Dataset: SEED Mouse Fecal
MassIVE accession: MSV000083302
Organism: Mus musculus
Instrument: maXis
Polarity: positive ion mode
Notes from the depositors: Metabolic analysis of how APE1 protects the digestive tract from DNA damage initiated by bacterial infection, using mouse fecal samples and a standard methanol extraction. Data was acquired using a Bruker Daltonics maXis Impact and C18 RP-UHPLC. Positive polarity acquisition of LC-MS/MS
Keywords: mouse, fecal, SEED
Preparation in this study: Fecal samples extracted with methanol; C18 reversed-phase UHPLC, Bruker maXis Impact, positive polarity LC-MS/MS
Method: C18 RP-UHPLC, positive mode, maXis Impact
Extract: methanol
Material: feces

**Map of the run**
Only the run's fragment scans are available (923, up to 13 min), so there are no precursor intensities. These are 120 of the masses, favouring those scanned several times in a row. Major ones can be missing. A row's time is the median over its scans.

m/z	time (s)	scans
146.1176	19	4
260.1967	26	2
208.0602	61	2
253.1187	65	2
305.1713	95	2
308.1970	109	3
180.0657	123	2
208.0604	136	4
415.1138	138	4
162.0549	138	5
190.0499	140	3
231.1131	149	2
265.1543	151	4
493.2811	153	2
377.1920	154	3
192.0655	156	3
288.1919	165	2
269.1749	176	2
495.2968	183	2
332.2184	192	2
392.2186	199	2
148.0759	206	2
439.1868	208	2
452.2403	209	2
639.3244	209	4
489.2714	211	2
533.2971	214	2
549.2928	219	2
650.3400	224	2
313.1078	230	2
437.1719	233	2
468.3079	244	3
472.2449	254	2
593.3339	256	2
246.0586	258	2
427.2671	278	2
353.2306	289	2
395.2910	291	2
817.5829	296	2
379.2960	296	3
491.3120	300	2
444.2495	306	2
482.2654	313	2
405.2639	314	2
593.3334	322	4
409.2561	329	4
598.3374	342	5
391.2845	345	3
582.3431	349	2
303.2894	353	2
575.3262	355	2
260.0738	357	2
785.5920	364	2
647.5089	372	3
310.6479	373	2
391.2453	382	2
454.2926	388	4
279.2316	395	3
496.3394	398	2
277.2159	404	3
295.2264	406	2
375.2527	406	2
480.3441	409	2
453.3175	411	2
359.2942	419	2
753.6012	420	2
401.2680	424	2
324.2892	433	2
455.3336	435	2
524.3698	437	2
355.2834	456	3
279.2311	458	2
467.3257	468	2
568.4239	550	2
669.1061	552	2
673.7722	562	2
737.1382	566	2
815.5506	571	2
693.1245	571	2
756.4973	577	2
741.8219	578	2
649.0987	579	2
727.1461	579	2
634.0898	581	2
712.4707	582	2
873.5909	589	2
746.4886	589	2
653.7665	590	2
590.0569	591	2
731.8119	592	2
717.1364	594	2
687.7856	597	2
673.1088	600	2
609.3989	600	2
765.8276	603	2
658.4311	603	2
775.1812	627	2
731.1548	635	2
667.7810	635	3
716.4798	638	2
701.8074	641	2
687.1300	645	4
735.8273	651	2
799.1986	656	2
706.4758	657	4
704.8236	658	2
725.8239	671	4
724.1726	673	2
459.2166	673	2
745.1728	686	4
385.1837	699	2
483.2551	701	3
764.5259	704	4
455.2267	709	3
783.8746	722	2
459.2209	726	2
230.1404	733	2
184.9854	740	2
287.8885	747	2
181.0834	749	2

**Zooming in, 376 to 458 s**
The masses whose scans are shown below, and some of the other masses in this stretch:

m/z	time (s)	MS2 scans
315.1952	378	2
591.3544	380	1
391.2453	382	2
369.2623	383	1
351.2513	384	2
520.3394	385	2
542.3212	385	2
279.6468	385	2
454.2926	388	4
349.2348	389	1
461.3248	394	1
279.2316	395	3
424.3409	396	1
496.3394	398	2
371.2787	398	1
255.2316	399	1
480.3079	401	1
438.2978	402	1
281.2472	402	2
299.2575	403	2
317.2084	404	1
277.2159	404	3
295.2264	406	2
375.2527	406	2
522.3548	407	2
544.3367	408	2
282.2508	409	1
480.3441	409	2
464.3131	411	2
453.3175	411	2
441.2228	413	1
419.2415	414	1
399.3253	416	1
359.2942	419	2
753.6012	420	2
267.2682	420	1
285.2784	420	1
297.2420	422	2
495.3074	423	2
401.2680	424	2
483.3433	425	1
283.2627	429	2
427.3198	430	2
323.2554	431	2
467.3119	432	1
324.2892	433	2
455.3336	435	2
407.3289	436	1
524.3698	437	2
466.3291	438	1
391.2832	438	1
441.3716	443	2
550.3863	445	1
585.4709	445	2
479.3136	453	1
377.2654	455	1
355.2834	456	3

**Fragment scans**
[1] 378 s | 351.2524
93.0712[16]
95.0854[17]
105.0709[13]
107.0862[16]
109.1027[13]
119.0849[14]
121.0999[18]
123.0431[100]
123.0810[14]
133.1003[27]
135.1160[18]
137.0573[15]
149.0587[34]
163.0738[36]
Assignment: Ion formula C21H35O4+; adduct and structure open. This scan alone may not settle the call.
Peak assignments: 95.0854 C7H11+; 107.0862 C8H11+; 119.0849 C9H11+; 123.0810 C8H11O+; 133.1003 C10H13+; 135.1160 C10H15+; 149.0587 C9H9O2+

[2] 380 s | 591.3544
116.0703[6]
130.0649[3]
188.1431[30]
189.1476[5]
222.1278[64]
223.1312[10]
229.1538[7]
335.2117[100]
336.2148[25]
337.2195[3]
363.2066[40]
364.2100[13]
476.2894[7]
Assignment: Best ion formula, uncertain: C34H47N4O5+.
Peak assignments: 116.0703 C5H10NO2+; 188.1431 C13H18N+; 222.1278 C16H16N+; 229.1538 C11H21N2O3+; 335.2117 C22H27N2O+; 363.2066 C23H27N2O2+; 476.2894 C29H38N3O3+ loss of C5H9NO2

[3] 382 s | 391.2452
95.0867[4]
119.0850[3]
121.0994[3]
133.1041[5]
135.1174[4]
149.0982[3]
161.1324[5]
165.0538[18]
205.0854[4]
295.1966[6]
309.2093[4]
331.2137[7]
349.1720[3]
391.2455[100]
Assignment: Best ion formula, uncertain: C21H36NaO5+.

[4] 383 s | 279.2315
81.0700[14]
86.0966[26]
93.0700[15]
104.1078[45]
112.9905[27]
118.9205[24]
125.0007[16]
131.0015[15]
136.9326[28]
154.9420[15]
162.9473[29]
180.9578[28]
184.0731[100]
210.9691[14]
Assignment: Low-mass fragments fit 93.0700 C7H9+, 86.0966 C5H12N+, 81.0700 C6H9+. Formula: undetermined. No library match.

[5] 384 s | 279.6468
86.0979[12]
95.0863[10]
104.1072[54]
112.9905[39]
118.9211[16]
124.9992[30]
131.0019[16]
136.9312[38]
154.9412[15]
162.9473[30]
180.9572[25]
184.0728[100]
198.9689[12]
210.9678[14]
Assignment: Formula: undetermined. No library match.

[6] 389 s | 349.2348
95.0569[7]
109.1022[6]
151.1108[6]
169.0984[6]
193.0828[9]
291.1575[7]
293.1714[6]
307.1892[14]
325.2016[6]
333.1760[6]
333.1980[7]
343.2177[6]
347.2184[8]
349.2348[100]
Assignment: Best ion formula, uncertain: C19H34NaO4+.
Peak assignments: 151.1108 C10H15O+ loss of C9H19NaO3; 193.0828 C9H14NaO3+ loss of C10H20O; 291.1575 C15H24NaO4+ loss of C4H10; 293.1714 C15H26NaO4+ loss of C4H8; 307.1892 C16H28NaO4+ loss of C3H6; 349.2348 C19H34NaO4+ precursor
Structure candidates for C19H34O4 [M+Na]+, most likely first: 0.07 COC(C)(C)CCCC(C)CC1OC1C(C)=CC(=O)OC(C)C; 0.04 COC(C)(C)C(O)CCC(C)CC=CC(C)=CC(=O)OC(C)C; 0.89 something else

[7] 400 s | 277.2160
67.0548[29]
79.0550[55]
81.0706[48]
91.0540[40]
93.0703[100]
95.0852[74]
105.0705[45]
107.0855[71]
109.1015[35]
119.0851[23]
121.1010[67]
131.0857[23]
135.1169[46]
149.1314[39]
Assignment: Ion formula C18H29O2+; adduct and structure open.
Peak assignments: 67.0548 C5H7+; 79.0550 C6H7+ loss of C12H22O2; 81.0706 C6H9+ loss of C12H20O2; 91.0540 C7H7+ loss of C11H22O2; 93.0703 C7H9+ loss of C11H20O2; 95.0852 C7H11+ loss of C11H18O2; 105.0705 C8H9+ loss of C10H20O2; 107.0855 C8H11+ loss of C10H18O2; 109.1015 C8H13+ loss of C10H16O2; 119.0851 C9H11+ loss of C9H18O2; 121.1010 C9H13+ loss of C9H16O2; 131.0857 C10H11+ loss of C8H18O2; 135.1169 C10H15+ loss of C8H14O2; 149.1314 C11H17+ loss of C7H12O2

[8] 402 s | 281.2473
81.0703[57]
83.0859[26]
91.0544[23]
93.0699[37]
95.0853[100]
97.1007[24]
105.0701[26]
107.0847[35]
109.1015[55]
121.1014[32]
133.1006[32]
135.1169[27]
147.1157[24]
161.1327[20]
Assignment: Ion formula C18H33O2+; adduct and structure open.
Peak assignments: 81.0703 C6H9+; 83.0859 C6H11+ loss of C12H22O2; 91.0544 C7H7+; 93.0699 C7H9+ loss of C11H24O2; 95.0853 C7H11+ loss of C11H22O2; 97.1007 C7H13+ loss of C11H20O2; 105.0701 C8H9+; 107.0847 C8H11+ loss of C10H22O2; 109.1015 C8H13+ loss of C10H20O2; 121.1014 C9H13+ loss of C9H20O2; 133.1006 C10H13+; 135.1169 C10H15+ loss of C8H18O2

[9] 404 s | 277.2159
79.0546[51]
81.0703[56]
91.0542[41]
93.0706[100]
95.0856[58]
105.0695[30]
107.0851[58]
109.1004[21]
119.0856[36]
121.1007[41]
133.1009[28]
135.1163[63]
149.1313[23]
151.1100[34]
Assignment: Ion formula C18H29O2+; adduct and structure open.
Peak assignments: 79.0546 C6H7+ loss of C12H22O2; 81.0703 C6H9+ loss of C12H20O2; 91.0542 C7H7+ loss of C11H22O2; 93.0706 C7H9+ loss of C11H20O2; 95.0856 C7H11+ loss of C11H18O2; 105.0695 C8H9+ loss of C10H20O2; 107.0851 C8H11+ loss of C10H18O2; 109.1004 C8H13+ loss of C10H16O2; 119.0856 C9H11+ loss of C9H18O2; 121.1007 C9H13+ loss of C9H16O2; 133.1009 C10H13+ loss of C8H16O2; 135.1163 C10H15+ loss of C8H14O2

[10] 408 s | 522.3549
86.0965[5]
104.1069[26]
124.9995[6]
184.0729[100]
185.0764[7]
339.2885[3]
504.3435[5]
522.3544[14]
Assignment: LPC 18:1, C26H52NO7P, [M+H]+; lysophosphatidylcholine by its class-specific fragments. Double-bond position and branching are not determined.
Peak assignments: 86.0965 C5H12N+; 104.1069 C5H14NO+; 124.9995 C2H6O4P+; 184.0729 C5H15NO4P+; 504.3435 C26H51NO6P+ loss of H2O; 522.3544 C26H53NO7P+ precursor

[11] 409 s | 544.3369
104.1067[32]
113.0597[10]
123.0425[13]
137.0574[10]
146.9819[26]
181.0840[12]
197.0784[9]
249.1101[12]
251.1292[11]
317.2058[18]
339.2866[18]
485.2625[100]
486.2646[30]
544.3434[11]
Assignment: Comes out with scan 10, and the two masses fit one molecule, C26H52NO7P, as [M+H]+ there and [M+Na]+ here. That would make the ion C26H52NNaO7P+.
Peak assignments: 104.1067 C5H14NO+; 113.0597 C6H9O2+; 137.0574 C6H10NaO2+; 146.9819 C2H5NaO4P+; 181.0840 C8H14NaO3+; 197.0784 C8H14NaO4+; 339.2866 C19H40NaO3+; 485.2625 C23H43NaO7P+ loss of C3H9N; 544.3434 C26H52NNaO7P+ precursor

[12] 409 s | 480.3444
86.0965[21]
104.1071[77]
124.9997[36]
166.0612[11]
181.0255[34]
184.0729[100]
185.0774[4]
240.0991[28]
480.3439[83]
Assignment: Ion formula C24H51NO6P+; adduct and structure open.
Peak assignments: 86.0965 C5H12N+; 104.1071 C5H14NO+; 124.9997 C2H6O4P+; 181.0255 C5H10O5P+; 184.0729 C5H15NO4P+; 240.0991 C8H19NO5P+; 480.3439 C24H51NO6P+ precursor

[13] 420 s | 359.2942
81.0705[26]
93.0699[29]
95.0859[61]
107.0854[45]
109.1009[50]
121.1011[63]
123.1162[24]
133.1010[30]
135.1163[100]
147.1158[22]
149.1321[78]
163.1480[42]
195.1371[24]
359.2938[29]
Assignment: Ion formula C24H39O2+; adduct and structure open.
Peak assignments: 81.0705 C6H9+; 93.0699 C7H9+; 95.0859 C7H11+; 107.0854 C8H11+; 109.1009 C8H13+; 121.1011 C9H13+; 123.1162 C9H15+; 133.1010 C10H13+; 135.1163 C10H15+; 147.1158 C11H15+; 149.1321 C11H17+; 163.1480 C12H19+ loss of C12H20O2; 195.1371 C12H19O2+ loss of C12H20; 359.2938 C24H39O2+ precursor

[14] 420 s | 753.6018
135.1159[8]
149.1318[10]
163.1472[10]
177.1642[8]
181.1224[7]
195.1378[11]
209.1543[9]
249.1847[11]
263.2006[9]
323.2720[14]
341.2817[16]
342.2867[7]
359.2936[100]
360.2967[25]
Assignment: Ion formula C48H81O6+; adduct and structure open.
Peak assignments: 135.1159 C10H15+; 149.1318 C11H17+; 163.1472 C12H19+; 177.1642 C13H21+; 181.1224 C11H17O2+; 195.1378 C12H19O2+; 209.1543 C13H21O2+; 249.1847 C16H25O2+; 263.2006 C17H27O2+; 323.2720 C24H35+; 359.2936 C24H39O2+

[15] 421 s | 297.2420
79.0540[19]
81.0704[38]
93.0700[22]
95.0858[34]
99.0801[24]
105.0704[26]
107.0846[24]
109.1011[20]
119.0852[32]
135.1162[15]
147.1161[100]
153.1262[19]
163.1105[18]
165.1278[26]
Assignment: Ion formula C18H33O3+; adduct and structure open.
Peak assignments: 79.0540 C6H7+; 81.0704 C6H9+; 93.0700 C7H9+; 95.0858 C7H11+; 99.0801 C6H11O+ loss of C12H22O2; 105.0704 C8H9+; 107.0846 C8H11+ loss of C10H22O3; 109.1011 C8H13+ loss of C10H20O3; 119.0852 C9H11+; 135.1162 C10H15+ loss of C8H18O3; 147.1161 C11H15+; 165.1278 C11H17O+ loss of C7H16O2

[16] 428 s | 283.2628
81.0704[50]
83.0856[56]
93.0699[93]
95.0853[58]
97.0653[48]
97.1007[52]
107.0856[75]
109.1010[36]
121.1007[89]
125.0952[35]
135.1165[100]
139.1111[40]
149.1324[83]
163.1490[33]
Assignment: C18H35O2+; most likely C18H34O2 as [M+H]+. No structure assigned.
Peak assignments: 81.0704 C6H9+; 83.0856 C6H11+; 93.0699 C7H9+; 95.0853 C7H11+ loss of C11H24O2; 97.0653 C6H9O+ loss of C12H26O; 97.1007 C7H13+ loss of C11H22O2; 107.0856 C8H11+; 109.1010 C8H13+ loss of C10H22O2; 121.1007 C9H13+; 125.0952 C8H13O+ loss of C10H22O; 135.1165 C10H15+; 139.1111 C9H15O+ loss of C9H20O; 149.1324 C11H17+

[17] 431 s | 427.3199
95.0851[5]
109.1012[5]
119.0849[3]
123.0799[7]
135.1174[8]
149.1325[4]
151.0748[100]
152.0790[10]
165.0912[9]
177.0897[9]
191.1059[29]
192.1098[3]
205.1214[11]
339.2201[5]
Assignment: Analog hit: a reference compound | CC(C)=CCCC(C)=CCCC(C)=CCC=C(C)CCc1cc(O)cc(O)c1O | [M+H]+ | delta +28.0313 | +C2H4. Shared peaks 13, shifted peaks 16. Ion C28H43O3+, neutral C28H42O3. Treat the relationship as a lead only.
Peak assignments: 95.0851 C7H11+; 109.1012 C8H13+; 119.0849 C9H11+; 135.1174 C10H15+; 149.1325 C11H17+; 151.0748 C9H11O2+; 165.0912 C10H13O2+; 191.1059 C12H15O2+; 205.1214 C13H17O2+

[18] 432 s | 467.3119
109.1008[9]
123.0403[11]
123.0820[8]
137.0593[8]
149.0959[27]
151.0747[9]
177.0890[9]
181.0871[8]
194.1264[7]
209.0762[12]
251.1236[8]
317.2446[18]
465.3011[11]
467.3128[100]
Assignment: Ion formula C28H44NaO4+; adduct and structure open. This ion alone may not settle the call.

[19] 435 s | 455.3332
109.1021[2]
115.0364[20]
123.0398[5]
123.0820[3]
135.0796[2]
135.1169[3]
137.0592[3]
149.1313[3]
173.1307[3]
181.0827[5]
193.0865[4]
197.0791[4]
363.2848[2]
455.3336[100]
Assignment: Best ion formula, uncertain: C24H48NaO6+. This scan alone may not settle the call.
Peak assignments: 109.1021 C8H13+; 115.0364 C3H8NaO3+; 135.0796 C9H11O+; 135.1169 C10H15+; 137.0592 C8H9O2+; 181.0827 C8H14NaO3+; 197.0791 C8H14NaO4+; 363.2848 C21H40NaO3+ loss of C3H8O3; 455.3336 C24H48NaO6+ precursor

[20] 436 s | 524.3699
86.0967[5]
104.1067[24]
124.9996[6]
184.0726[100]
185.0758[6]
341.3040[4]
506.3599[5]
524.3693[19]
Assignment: LPC 18:0, C26H54NO7P, [M+H]+; lysophosphatidylcholine by its class-specific fragments.
Peak assignments: 86.0967 C5H12N+; 104.1067 C5H14NO+; 124.9996 C2H6O4P+; 184.0726 C5H15NO4P+; 341.3040 C21H41O3+ loss of C5H14NO4P; 506.3599 C26H53NO6P+ loss of H2O; 524.3693 C26H55NO7P+ precursor

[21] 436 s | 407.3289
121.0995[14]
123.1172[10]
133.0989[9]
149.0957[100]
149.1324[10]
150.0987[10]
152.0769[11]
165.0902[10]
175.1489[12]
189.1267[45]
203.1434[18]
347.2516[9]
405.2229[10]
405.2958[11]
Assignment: Low-mass fragments fit 149.1324 C11H17+, 123.1172 C9H15+. Formula: undetermined. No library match.

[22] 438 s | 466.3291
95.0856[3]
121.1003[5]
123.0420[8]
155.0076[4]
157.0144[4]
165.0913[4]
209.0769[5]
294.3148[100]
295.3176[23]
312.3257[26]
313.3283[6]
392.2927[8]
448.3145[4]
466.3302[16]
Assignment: A weak lead: LPE O-18:1, C23H48NO6P, [M+H]+. This scan alone may not settle the call.
Peak assignments: 121.1003 C9H13+; 294.3148 C20H40N+ loss of C3H9O6P; 312.3257 C20H42NO+ loss of C3H7O5P; 392.2927 C20H43NO4P+ loss of C3H6O2; 466.3302 C23H49NO6P+ precursor

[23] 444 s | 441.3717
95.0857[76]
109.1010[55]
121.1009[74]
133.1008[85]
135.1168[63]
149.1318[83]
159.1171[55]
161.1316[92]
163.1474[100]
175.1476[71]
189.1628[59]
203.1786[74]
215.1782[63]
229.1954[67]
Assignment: Putatively Soyaspongenol C (C30H48O2, [M+H]+): CC1(C)C=CC2(C)CCC3(C)C(=CCC4C5(C)CCC(O)C(C)(CO)C5CCC43C)C2C1.
Peak assignments: 95.0857 C7H11+; 109.1010 C8H13+; 121.1009 C9H13+; 133.1008 C10H13+; 135.1168 C10H15+; 149.1318 C11H17+; 159.1171 C12H15+; 161.1316 C12H17+; 163.1474 C12H19+; 175.1476 C13H19+; 189.1628 C14H21+; 203.1786 C15H23+; 215.1782 C16H23+; 229.1954 C17H25+

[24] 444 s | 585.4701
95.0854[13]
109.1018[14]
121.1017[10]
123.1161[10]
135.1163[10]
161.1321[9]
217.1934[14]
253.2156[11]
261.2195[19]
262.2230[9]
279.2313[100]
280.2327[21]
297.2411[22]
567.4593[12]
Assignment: Best ion formula, uncertain: C34H65O7+.
Peak assignments: 95.0854 C7H11+; 109.1018 C8H13+; 121.1017 C9H13+; 123.1161 C9H15+; 135.1163 C10H15+; 161.1321 C12H17+; 253.2156 C16H29O2+; 279.2313 C18H31O2+; 297.2411 C18H33O3+; 567.4593 C34H63O6+ loss of H2O

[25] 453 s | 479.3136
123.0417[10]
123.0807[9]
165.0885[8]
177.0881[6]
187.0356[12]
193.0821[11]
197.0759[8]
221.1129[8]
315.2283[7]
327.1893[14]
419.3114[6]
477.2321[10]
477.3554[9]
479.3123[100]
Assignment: Low-mass fragments fit 123.0807 C8H11O+. Formula: undetermined. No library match.

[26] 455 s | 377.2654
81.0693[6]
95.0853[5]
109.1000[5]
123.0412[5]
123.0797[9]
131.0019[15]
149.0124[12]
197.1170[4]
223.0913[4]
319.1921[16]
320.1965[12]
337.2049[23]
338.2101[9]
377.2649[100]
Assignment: Low-mass fragments fit 95.0853 C7H11+, 81.0693 C6H9+. Formula: undetermined. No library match.

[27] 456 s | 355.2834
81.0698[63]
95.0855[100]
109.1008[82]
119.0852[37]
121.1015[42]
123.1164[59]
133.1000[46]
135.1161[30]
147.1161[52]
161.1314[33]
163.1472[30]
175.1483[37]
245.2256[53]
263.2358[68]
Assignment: C21H39O4+; most likely C21H38O4 as [M+H]+. No structure assigned.
Peak assignments: 81.0698 C6H9+; 95.0855 C7H11+; 109.1008 C8H13+; 119.0852 C9H11+; 121.1015 C9H13+; 123.1164 C9H15+; 135.1161 C10H15+; 147.1161 C11H15+; 161.1314 C12H17+; 163.1472 C12H19+ loss of C9H20O4; 175.1483 C13H19+; 245.2256 C18H29+; 263.2358 C18H31O+ loss of C3H8O3

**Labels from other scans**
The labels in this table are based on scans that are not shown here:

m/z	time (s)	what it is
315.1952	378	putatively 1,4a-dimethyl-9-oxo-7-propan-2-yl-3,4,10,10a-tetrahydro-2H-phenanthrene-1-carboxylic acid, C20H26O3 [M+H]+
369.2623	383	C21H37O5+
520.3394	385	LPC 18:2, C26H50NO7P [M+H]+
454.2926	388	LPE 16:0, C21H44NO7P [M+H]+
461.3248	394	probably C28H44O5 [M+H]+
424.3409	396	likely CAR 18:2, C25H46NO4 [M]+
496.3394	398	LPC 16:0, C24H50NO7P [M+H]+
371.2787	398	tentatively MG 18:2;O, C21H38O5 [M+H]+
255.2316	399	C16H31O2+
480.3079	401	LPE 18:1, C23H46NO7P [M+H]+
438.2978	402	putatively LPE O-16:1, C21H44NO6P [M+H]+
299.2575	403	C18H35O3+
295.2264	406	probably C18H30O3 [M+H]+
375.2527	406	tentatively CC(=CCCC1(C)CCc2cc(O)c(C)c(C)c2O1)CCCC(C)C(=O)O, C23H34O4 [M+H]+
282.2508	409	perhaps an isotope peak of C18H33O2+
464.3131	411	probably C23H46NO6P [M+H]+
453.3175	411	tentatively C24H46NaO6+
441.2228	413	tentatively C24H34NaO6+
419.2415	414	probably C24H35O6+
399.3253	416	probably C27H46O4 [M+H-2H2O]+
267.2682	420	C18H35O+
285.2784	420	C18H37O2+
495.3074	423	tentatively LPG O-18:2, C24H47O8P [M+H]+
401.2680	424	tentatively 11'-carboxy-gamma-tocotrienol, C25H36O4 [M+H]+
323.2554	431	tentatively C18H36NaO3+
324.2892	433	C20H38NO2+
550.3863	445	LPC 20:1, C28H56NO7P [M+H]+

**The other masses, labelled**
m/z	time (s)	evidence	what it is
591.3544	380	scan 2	tentatively C34H47N4O5+
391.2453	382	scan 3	tentatively C21H36NaO5+
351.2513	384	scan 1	probably C21H35O4+
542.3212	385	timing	probably [M+Na]+ of the molecule that gives 520.3394 (LPC 18:2)
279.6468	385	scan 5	unknown
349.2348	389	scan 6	tentatively C19H34NaO4+
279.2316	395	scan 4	unknown
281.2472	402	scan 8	C18H33O2+
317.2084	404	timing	probably [M+Na]+ of the molecule that gives 295.2264 (C18H30O3)
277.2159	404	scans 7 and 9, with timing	probably [M+H-H2O]+ of the molecule that gives 295.2264 (C18H30O3)
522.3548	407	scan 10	LPC 18:1, C26H52NO7P [M+H]+
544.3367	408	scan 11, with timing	probably [M+Na]+ of the molecule that gives 522.3548 (LPC 18:1)
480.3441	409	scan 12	C24H51NO6P+
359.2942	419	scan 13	C24H39O2+
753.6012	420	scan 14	C48H81O6+
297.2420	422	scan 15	C18H33O3+
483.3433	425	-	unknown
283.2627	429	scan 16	probably C18H34O2 [M+H]+
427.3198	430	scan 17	probably C28H42O3 [M+H]+
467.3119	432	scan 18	probably C28H44NaO4+
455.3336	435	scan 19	tentatively C24H48NaO6+
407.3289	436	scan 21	unknown
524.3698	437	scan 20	LPC 18:0, C26H54NO7P [M+H]+
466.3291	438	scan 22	tentatively LPE O-18:1, C23H48NO6P [M+H]+
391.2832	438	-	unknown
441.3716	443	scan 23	putatively Soyaspongenol C, C30H48O2 [M+H]+
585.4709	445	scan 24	tentatively C34H65O7+
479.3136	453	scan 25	unknown
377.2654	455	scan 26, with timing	probably [M+Na]+ of the molecule that gives 355.2834 (C21H38O4)
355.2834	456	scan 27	probably C21H38O4 [M+H]+

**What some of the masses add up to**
- At 385 s, 2 masses probably come from one molecule, LPC 18:2 (C26H50NO7P): 520.3394 [M+H]+ and 542.3212 [M+Na]+.
- At 406 s, 3 masses probably come from one molecule, C18H30O3: 295.2264 [M+H]+, 317.2084 [M+Na]+ and 277.2159 [M+H-H2O]+.
- At 407 s, 2 masses probably come from one molecule, LPC 18:1 (C26H52NO7P): 522.3548 [M+H]+ and 544.3367 [M+Na]+.
- At 456 s, 2 masses probably come from one molecule, C21H38O4: 355.2834 [M+H]+ and 377.2654 [M+Na]+.